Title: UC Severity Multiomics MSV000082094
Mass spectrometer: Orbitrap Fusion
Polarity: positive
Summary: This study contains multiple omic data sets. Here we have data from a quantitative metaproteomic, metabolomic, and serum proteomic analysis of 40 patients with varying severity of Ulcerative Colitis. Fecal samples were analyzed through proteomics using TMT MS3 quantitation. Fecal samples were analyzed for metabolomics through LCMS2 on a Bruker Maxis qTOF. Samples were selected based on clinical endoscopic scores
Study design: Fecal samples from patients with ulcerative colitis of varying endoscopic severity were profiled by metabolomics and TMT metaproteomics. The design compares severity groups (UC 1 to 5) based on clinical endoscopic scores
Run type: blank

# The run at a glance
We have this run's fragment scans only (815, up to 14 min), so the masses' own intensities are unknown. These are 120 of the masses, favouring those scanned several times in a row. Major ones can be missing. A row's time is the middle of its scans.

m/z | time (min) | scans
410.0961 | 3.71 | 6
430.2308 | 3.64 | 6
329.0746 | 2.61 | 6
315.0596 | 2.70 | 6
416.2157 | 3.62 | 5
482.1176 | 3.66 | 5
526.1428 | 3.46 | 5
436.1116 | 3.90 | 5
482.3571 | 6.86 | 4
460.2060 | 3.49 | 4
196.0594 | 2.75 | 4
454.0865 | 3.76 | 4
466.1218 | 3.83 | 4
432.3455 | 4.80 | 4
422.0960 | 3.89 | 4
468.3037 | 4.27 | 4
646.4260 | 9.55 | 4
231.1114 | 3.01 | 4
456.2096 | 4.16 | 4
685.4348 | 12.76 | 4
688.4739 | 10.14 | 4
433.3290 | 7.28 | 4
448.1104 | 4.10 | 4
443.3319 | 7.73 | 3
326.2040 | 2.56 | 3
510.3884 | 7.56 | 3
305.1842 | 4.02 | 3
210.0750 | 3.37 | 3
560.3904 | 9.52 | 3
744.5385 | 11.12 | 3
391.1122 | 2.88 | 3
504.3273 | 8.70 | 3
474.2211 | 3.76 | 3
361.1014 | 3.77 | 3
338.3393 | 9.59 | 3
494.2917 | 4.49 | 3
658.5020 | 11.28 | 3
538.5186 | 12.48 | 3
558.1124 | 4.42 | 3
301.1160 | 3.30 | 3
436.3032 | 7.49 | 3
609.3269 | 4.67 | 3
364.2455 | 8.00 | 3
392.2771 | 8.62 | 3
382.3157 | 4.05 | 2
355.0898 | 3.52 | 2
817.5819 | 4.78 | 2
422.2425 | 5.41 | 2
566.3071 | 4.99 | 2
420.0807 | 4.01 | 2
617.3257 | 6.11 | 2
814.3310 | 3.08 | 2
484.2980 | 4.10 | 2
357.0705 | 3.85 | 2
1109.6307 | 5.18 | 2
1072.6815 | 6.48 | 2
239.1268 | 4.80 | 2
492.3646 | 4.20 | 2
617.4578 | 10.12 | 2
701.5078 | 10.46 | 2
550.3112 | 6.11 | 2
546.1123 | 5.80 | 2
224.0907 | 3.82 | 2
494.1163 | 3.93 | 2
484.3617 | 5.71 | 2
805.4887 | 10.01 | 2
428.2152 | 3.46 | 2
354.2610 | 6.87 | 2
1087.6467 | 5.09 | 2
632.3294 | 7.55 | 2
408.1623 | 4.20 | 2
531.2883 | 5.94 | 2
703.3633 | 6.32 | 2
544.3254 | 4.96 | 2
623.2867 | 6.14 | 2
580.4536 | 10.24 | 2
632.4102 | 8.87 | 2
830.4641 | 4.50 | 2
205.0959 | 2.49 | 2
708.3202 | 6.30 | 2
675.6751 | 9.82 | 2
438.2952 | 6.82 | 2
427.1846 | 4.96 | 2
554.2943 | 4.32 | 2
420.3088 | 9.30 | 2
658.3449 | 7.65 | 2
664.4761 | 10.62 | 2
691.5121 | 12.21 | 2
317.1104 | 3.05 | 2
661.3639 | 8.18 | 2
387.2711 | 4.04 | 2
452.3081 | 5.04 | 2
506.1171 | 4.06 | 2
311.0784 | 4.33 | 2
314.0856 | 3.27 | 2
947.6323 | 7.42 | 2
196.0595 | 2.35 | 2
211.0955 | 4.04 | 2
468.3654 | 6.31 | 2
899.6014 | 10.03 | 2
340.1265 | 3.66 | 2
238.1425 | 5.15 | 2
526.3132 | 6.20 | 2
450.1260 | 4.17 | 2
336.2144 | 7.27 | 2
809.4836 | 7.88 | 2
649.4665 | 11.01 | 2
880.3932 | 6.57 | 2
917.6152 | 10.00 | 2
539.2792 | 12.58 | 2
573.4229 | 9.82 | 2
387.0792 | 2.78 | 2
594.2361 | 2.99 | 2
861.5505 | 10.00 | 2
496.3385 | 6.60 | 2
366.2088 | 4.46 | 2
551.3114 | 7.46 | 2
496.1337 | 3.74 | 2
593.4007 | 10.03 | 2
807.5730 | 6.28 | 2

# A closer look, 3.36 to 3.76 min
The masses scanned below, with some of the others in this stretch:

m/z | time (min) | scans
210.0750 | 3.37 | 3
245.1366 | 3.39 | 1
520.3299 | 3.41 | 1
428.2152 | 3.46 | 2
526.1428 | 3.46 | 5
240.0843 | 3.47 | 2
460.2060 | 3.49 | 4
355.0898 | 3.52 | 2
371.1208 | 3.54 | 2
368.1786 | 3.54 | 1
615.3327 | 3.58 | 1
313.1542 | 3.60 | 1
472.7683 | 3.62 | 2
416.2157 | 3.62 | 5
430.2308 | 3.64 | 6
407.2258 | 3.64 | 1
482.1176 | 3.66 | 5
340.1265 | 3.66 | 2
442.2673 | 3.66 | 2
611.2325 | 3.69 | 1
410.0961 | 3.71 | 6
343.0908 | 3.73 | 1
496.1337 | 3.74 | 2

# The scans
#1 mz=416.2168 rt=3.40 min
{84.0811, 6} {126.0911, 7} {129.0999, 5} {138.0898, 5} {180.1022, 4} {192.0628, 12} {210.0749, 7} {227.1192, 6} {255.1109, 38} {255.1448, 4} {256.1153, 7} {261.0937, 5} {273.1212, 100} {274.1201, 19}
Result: Best ion formula, uncertain: C22H30N3O5+. Estimated probability 0.62.
Fragment ions: m/z 84.0811 C5H10N+; m/z 126.0911 C7H12NO+; m/z 138.0898 C8H12NO+; m/z 210.0749 C10H12NO4+; m/z 255.1109 C15H15N2O2+; m/z 273.1212 C15H17N2O3+; m/z 274.1201 C19H16NO+

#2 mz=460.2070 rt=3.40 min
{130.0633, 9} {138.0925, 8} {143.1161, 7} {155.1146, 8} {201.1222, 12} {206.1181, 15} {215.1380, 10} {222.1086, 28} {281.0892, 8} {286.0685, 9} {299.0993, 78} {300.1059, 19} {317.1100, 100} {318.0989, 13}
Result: Best ion formula, uncertain: C23H30N3O7+. This scan alone may not settle the call. Estimated probability 0.65.
Fragment ions: m/z 201.1222 C9H17N2O3+; m/z 206.1181 C12H16NO2+; m/z 215.1380 C10H19N2O3+; m/z 222.1086 C7H16N3O5+; m/z 281.0892 C16H13N2O3+; m/z 286.0685 C15H12NO5+; m/z 300.1059 C13H18NO7+; m/z 317.1100 C16H17N2O5+

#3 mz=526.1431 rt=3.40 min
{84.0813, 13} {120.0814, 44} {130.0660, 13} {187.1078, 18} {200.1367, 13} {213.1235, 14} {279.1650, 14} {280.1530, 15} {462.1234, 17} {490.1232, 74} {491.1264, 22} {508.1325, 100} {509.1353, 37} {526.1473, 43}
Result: Ion C18H21FN9O9+; neutral C18H20FN9O9, RDBE 13; structure open.
Fragment ions: m/z 84.0813 C5H10N+; m/z 130.0660 C6H9FNO+; m/z 187.1078 C8H15N2O3+; m/z 490.1232 C18H17FN9O7+ (loss of 2 H2O); m/z 508.1325 C18H19FN9O8+ (loss of H2O); m/z 526.1473 C18H21FN9O9+ (precursor)

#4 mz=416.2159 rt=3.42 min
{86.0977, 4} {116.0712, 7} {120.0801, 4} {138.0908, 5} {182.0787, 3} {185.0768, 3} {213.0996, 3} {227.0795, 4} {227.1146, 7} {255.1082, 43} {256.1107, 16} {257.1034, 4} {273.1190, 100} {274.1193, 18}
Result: Best ion formula, uncertain: C22H30N3O5+. Some main peaks are unassigned, so the spectrum may be mixed.

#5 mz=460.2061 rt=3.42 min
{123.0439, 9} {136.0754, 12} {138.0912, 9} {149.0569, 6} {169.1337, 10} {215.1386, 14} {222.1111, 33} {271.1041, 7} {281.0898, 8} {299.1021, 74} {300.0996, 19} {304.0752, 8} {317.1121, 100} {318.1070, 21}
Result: Best ion formula, uncertain: C23H30N3O7+. This scan alone may not settle the call. Estimated probability 0.70.
Fragment ions: m/z 123.0439 C7H7O2+; m/z 136.0754 C8H10NO+; m/z 138.0912 C8H12NO+; m/z 169.1337 C9H17N2O+; m/z 215.1386 C10H19N2O3+; m/z 222.1111 C12H16NO3+; m/z 281.0898 C16H13N2O3+; m/z 299.1021 C16H15N2O4+; m/z 300.0996 C20H14NO2+; m/z 317.1121 C16H17N2O5+; m/z 318.1070 C15H16N3O5+

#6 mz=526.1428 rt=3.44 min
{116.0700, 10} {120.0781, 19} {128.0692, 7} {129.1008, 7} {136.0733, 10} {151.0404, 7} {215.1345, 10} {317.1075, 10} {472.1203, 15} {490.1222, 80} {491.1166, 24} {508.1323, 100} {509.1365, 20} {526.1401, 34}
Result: Formula only (level 4): ion C24H19F3N7O4+; adduct uncertain.
Fragment ions: m/z 116.0700 C5H10NO2+; m/z 128.0692 C6H10NO2+; m/z 129.1008 C6H13N2O+; m/z 472.1203 C22H17F3N5O4+ (loss of C2H2N2); m/z 490.1222 C24H15F3N7O2+ (loss of 2 H2O); m/z 508.1323 C24H17F3N7O3+ (loss of H2O); m/z 526.1401 C24H19F3N7O4+ (precursor)

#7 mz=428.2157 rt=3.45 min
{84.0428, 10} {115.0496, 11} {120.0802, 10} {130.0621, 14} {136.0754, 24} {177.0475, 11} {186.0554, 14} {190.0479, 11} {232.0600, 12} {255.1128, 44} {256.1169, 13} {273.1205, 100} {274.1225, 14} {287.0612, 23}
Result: Best ion formula, uncertain: C23H30N3O5+. Estimated probability 0.57.
Fragment ions: m/z 84.0428 C4H6NO+; m/z 115.0496 C4H7N2O2+; m/z 120.0802 C8H10N+; m/z 136.0754 C8H10NO+; m/z 186.0554 C11H8NO2+; m/z 190.0479 C10H8NO3+; m/z 232.0600 C12H10NO4+; m/z 255.1128 C15H15N2O2+; m/z 273.1205 C15H17N2O3+

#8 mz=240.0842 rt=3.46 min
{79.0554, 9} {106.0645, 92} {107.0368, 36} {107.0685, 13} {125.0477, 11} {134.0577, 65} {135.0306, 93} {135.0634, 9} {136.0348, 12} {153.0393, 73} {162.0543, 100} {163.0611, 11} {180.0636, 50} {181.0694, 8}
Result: Likely formula C11H13NO5 ([M+H]+, ion C11H14NO5+). Estimated probability 0.97.
Fragment ions: m/z 106.0645 C7H8N+; m/z 107.0368 C6H5NO+•; m/z 125.0477 C6H7NO2+•; m/z 135.0306 C7H5NO2+•; m/z 162.0543 C9H8NO2+ (loss of C2H6O3); m/z 163.0611 C9H9NO2+•; m/z 180.0636 C9H10NO3+ (loss of C2H4O2)

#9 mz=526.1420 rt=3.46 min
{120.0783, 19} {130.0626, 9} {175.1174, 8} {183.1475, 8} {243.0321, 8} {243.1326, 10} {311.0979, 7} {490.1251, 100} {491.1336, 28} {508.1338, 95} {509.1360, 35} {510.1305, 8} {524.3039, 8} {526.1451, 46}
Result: Level 4: C24H19F3N7O4+.
Fragment ions: m/z 490.1251 C24H15F3N7O2+ (loss of 2 H2O); m/z 508.1338 C24H17F3N7O3+ (loss of H2O); m/z 526.1451 C24H19F3N7O4+ (precursor)

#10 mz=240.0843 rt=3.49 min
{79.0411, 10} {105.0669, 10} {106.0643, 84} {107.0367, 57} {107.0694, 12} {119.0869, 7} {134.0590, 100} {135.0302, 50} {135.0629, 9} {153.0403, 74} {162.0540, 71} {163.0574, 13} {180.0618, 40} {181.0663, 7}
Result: Likely formula C11H13NO5 ([M+H]+, ion C11H14NO5+). Estimated probability 0.96. Likely class: Carboxylic acids and derivatives.
Fragment ions: m/z 106.0643 C7H8N+; m/z 107.0367 C6H5NO+•; m/z 134.0590 C8H8NO+; m/z 135.0302 C7H5NO2+•; m/z 153.0403 C7H7NO3+•; m/z 162.0540 C9H8NO2+ (loss of C2H6O3)

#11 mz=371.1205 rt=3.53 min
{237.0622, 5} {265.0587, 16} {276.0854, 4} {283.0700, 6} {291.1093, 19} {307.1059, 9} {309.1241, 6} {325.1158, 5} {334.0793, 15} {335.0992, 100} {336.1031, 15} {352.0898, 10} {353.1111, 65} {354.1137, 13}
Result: The ion is C19H19N2O6+. Estimated probability 0.95.
Fragment ions: m/z 265.0587 C15H9N2O3+; m/z 283.0700 C15H11N2O4+ (loss of C4H8O2); m/z 291.1093 C15H17NO5+•; m/z 307.1059 C18H15N2O3+ (loss of CH2O2 + H2O); m/z 309.1241 C18H17N2O3+ (loss of CH2O3); m/z 325.1158 C18H17N2O4+ (loss of CH2O2); m/z 335.0992 C19H15N2O4+ (loss of 2 H2O); m/z 353.1111 C19H17N2O5+ (loss of H2O)

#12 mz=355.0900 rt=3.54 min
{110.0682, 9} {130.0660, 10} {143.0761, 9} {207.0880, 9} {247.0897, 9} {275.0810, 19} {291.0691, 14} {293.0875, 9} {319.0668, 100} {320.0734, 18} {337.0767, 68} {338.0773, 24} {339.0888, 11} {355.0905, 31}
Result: Best ion formula, uncertain: C18H15N2O6+. This scan alone may not settle the call.

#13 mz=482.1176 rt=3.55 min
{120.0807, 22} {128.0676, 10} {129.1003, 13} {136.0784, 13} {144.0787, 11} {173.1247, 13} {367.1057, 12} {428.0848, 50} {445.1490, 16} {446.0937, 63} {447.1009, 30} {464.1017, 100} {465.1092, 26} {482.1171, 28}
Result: Losses from the precursor: 3 H2O to 428.0848. By mass alone: 120.0807 C8H10N+.

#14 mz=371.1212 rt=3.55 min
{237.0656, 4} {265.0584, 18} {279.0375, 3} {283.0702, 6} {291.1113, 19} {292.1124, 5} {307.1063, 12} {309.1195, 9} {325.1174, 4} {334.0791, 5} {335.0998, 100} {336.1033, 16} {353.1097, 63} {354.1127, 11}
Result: The ion is C19H19N2O6+. Estimated probability 0.95.
Fragment ions: m/z 265.0584 C15H9N2O3+; m/z 283.0702 C15H11N2O4+ (loss of C4H8O2); m/z 291.1113 C18H15N2O2+ (loss of CH4O4); m/z 307.1063 C18H15N2O3+ (loss of CH2O2 + H2O); m/z 325.1174 C18H17N2O4+ (loss of CH2O2); m/z 335.0998 C19H15N2O4+ (loss of 2 H2O); m/z 353.1097 C19H17N2O5+ (loss of H2O)

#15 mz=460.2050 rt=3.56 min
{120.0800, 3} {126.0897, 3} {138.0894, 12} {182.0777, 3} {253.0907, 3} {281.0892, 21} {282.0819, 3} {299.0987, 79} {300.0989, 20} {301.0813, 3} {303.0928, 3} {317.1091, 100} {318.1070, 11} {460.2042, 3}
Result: Best ion formula, uncertain: C23H30N3O7+. Estimated probability 0.73.
Fragment ions: m/z 281.0892 C16H13N2O3+; m/z 299.0987 C13H17NO7+•; m/z 318.1070 C15H16N3O5+; m/z 460.2042 C23H30N3O7+ (precursor)

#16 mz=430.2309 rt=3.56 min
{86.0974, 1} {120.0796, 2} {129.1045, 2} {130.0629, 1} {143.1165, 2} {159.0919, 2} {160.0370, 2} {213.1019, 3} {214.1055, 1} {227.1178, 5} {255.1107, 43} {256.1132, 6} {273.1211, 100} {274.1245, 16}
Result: Likely formula C23H31N3O5 ([M+H]+, ion C23H32N3O5+). Estimated probability 0.72.
Fragment ions: m/z 227.1178 C14H15N2O+; m/z 255.1107 C15H15N2O2+; m/z 273.1211 C15H17N2O3+

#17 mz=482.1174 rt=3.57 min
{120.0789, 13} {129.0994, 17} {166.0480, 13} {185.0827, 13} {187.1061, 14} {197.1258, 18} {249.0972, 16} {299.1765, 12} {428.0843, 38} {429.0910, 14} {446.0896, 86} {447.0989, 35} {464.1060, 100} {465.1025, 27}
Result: Losses from the precursor: H2O to 464.1060, 3 H2O to 428.0843.

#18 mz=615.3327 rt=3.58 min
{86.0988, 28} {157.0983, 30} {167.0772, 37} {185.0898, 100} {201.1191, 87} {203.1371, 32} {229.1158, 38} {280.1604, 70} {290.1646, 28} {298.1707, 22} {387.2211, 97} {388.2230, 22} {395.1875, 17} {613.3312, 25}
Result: Likely formula C27H46N6O10 ([M+H]+, ion C27H47N6O10+). Estimated probability 0.92.
Fragment ions: m/z 185.0898 C6H11N5O2+•; m/z 280.1604 C9H22N5O5+; m/z 290.1646 C19H20N3+; m/z 298.1707 C9H24N5O6+

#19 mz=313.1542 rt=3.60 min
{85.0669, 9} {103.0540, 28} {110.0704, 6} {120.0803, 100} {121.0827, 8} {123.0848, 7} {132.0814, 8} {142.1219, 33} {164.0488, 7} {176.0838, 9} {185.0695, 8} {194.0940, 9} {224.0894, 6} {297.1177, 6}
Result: [M+H]+ of C18H20N2O3; a weak lead is Phe-Phe, NC(Cc1ccccc1)C(=O)NC(Cc1ccccc1)C(=O)O or something close to it. Estimated probability 0.56.
Fragment ions: m/z 103.0540 C8H7+; m/z 120.0803 C8H10N+; m/z 132.0814 C9H10N+; m/z 142.1219 C8H16NO+; m/z 185.0695 C11H9N2O+

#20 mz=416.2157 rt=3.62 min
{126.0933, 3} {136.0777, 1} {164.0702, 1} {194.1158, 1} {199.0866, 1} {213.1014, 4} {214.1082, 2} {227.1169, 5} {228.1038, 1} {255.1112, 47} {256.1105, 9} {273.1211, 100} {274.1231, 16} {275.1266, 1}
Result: Best ion formula, uncertain: C22H30N3O5+. Estimated probability 0.62.
Fragment ions: m/z 213.1014 C13H13N2O+; m/z 227.1169 C14H15N2O+; m/z 255.1112 C15H15N2O2+; m/z 256.1105 C19H14N+; m/z 273.1211 C15H17N2O3+

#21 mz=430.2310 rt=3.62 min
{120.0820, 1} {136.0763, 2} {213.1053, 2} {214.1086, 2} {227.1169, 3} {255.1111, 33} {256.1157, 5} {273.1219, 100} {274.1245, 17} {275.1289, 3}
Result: Likely formula C23H31N3O5 ([M+H]+, ion C23H32N3O5+). Estimated probability 0.73.
Fragment ions: m/z 255.1111 C15H15N2O2+; m/z 273.1219 C15H17N2O3+

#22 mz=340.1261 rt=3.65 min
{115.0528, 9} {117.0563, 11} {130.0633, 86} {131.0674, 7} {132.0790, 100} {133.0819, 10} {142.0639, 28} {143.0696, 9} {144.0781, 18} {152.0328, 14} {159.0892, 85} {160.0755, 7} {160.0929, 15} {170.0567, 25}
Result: Likely formula C18H17N3O4 ([M+H]+, ion C18H18N3O4+).

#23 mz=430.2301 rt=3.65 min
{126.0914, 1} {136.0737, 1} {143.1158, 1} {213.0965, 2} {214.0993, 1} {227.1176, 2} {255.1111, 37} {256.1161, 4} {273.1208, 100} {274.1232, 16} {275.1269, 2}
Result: Likely formula C23H31N3O5 ([M+H]+, ion C23H32N3O5+). Estimated probability 0.73.
Fragment ions: m/z 255.1111 C15H15N2O2+; m/z 273.1208 C15H17N2O3+

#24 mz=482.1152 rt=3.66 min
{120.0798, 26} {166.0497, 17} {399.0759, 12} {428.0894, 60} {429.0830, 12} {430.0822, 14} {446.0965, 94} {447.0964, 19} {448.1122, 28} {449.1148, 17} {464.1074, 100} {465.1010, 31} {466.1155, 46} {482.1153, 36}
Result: Losses from the precursor: H2O to 464.1074, 2 H2O to 446.0965. By mass alone: 120.0798 C8H10N+. Ranked ion formulas (unconfirmed): C20H21FN3O10+, score 0.23.

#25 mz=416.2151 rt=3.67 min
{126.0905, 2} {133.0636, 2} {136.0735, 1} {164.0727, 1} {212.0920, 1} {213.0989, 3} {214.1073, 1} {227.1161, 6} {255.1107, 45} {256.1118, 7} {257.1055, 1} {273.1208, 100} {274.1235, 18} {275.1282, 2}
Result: Best ion formula, uncertain: C22H30N3O5+. Estimated probability 0.62.
Fragment ions: m/z 227.1161 C14H15N2O+; m/z 255.1107 C15H15N2O2+; m/z 273.1208 C15H17N2O3+

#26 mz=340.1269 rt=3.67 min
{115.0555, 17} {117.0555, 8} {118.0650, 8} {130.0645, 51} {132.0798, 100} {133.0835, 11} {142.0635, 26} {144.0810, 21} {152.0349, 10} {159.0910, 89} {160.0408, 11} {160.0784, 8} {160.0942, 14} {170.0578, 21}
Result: Likely formula C18H17N3O4 ([M+H]+, ion C18H18N3O4+). Estimated probability 0.96. Likely class: Carboxylic acids and derivatives.
Ranked candidates for C18H17N3O4 [M+H]+: NC(Cc1c[nH]c2ccccc12)C(=O)Nc1ccc(O)c(C(=O)O)c1 (in silico) 22%; something else 78%
Fragment ions: m/z 118.0650 C8H8N+; m/z 130.0645 C9H8N+; m/z 132.0798 C9H10N+; m/z 142.0635 C10H8N+; m/z 144.0810 C10H10N+; m/z 152.0349 C7H6NO3+; m/z 159.0910 C10H11N2+; m/z 170.0578 C8H10O4+•

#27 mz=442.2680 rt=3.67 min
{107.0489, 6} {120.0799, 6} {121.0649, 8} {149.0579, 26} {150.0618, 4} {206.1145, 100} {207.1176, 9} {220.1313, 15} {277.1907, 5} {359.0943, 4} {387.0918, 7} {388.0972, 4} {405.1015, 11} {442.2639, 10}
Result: Likely formula C25H35N3O4 ([M+H]+, ion C25H36N3O4+).

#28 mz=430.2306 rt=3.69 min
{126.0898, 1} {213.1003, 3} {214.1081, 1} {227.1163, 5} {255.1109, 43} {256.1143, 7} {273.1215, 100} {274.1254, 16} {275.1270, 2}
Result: Likely formula C23H31N3O5 ([M+H]+, ion C23H32N3O5+). Estimated probability 0.73.
Fragment ions: m/z 227.1163 C14H15N2O+; m/z 255.1109 C15H15N2O2+; m/z 273.1215 C15H17N2O3+

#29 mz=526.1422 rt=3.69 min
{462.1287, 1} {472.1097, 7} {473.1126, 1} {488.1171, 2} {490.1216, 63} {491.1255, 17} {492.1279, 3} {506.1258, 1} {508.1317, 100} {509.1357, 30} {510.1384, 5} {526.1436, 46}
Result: Losses from the precursor: H2O to 508.1317, 2 H2O to 490.1216.

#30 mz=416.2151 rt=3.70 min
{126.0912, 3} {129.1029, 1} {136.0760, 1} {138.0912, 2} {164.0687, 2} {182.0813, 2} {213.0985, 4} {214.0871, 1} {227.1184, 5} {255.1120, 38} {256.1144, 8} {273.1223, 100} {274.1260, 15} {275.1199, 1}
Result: Best ion formula, uncertain: C22H30N3O5+. Estimated probability 0.62.
Fragment ions: m/z 227.1184 C14H15N2O+; m/z 255.1120 C15H15N2O2+; m/z 273.1223 C15H17N2O3+

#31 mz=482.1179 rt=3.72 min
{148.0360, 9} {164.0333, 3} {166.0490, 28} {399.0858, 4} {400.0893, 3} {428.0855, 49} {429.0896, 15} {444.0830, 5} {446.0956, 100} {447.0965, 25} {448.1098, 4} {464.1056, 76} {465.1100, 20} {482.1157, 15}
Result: Best formula C16H16FN9O8 as [M+H]+; not identified further.
Fragment ions: m/z 166.0490 C8H8NO3+; m/z 428.0855 C16H11FN9O5+ (loss of 3 H2O); m/z 446.0956 C16H13FN9O6+ (loss of 2 H2O); m/z 464.1056 C16H15FN9O7+ (loss of H2O); m/z 482.1157 C16H17FN9O8+ (precursor)

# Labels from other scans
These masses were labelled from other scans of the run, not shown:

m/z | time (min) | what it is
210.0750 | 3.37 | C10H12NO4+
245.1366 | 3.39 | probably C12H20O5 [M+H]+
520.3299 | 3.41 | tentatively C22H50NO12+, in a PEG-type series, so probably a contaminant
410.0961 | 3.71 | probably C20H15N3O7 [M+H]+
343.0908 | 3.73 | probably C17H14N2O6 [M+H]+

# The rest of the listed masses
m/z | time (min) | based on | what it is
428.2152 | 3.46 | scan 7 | tentatively C23H30N3O5+
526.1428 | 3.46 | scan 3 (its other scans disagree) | C18H21FN9O9+
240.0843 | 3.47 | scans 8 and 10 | probably C11H13NO5 [M+H]+
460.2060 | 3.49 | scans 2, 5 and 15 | tentatively C23H30N3O7+
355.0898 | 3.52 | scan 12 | tentatively C18H15N2O6+
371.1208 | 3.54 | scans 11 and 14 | C19H19N2O6+
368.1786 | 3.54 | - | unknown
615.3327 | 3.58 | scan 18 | probably C27H46N6O10 [M+H]+
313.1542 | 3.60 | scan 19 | tentatively Phe-Phe or an isomer, C18H20N2O3 [M+H]+
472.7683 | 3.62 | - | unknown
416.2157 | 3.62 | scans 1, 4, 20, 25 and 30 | tentatively C22H30N3O5+
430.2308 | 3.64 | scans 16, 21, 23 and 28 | probably C23H31N3O5 [M+H]+
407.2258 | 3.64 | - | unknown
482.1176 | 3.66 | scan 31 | probably C16H16FN9O8 [M+H]+
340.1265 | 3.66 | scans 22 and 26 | probably C18H17N3O4 [M+H]+
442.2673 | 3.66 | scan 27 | probably C25H35N3O4 [M+H]+
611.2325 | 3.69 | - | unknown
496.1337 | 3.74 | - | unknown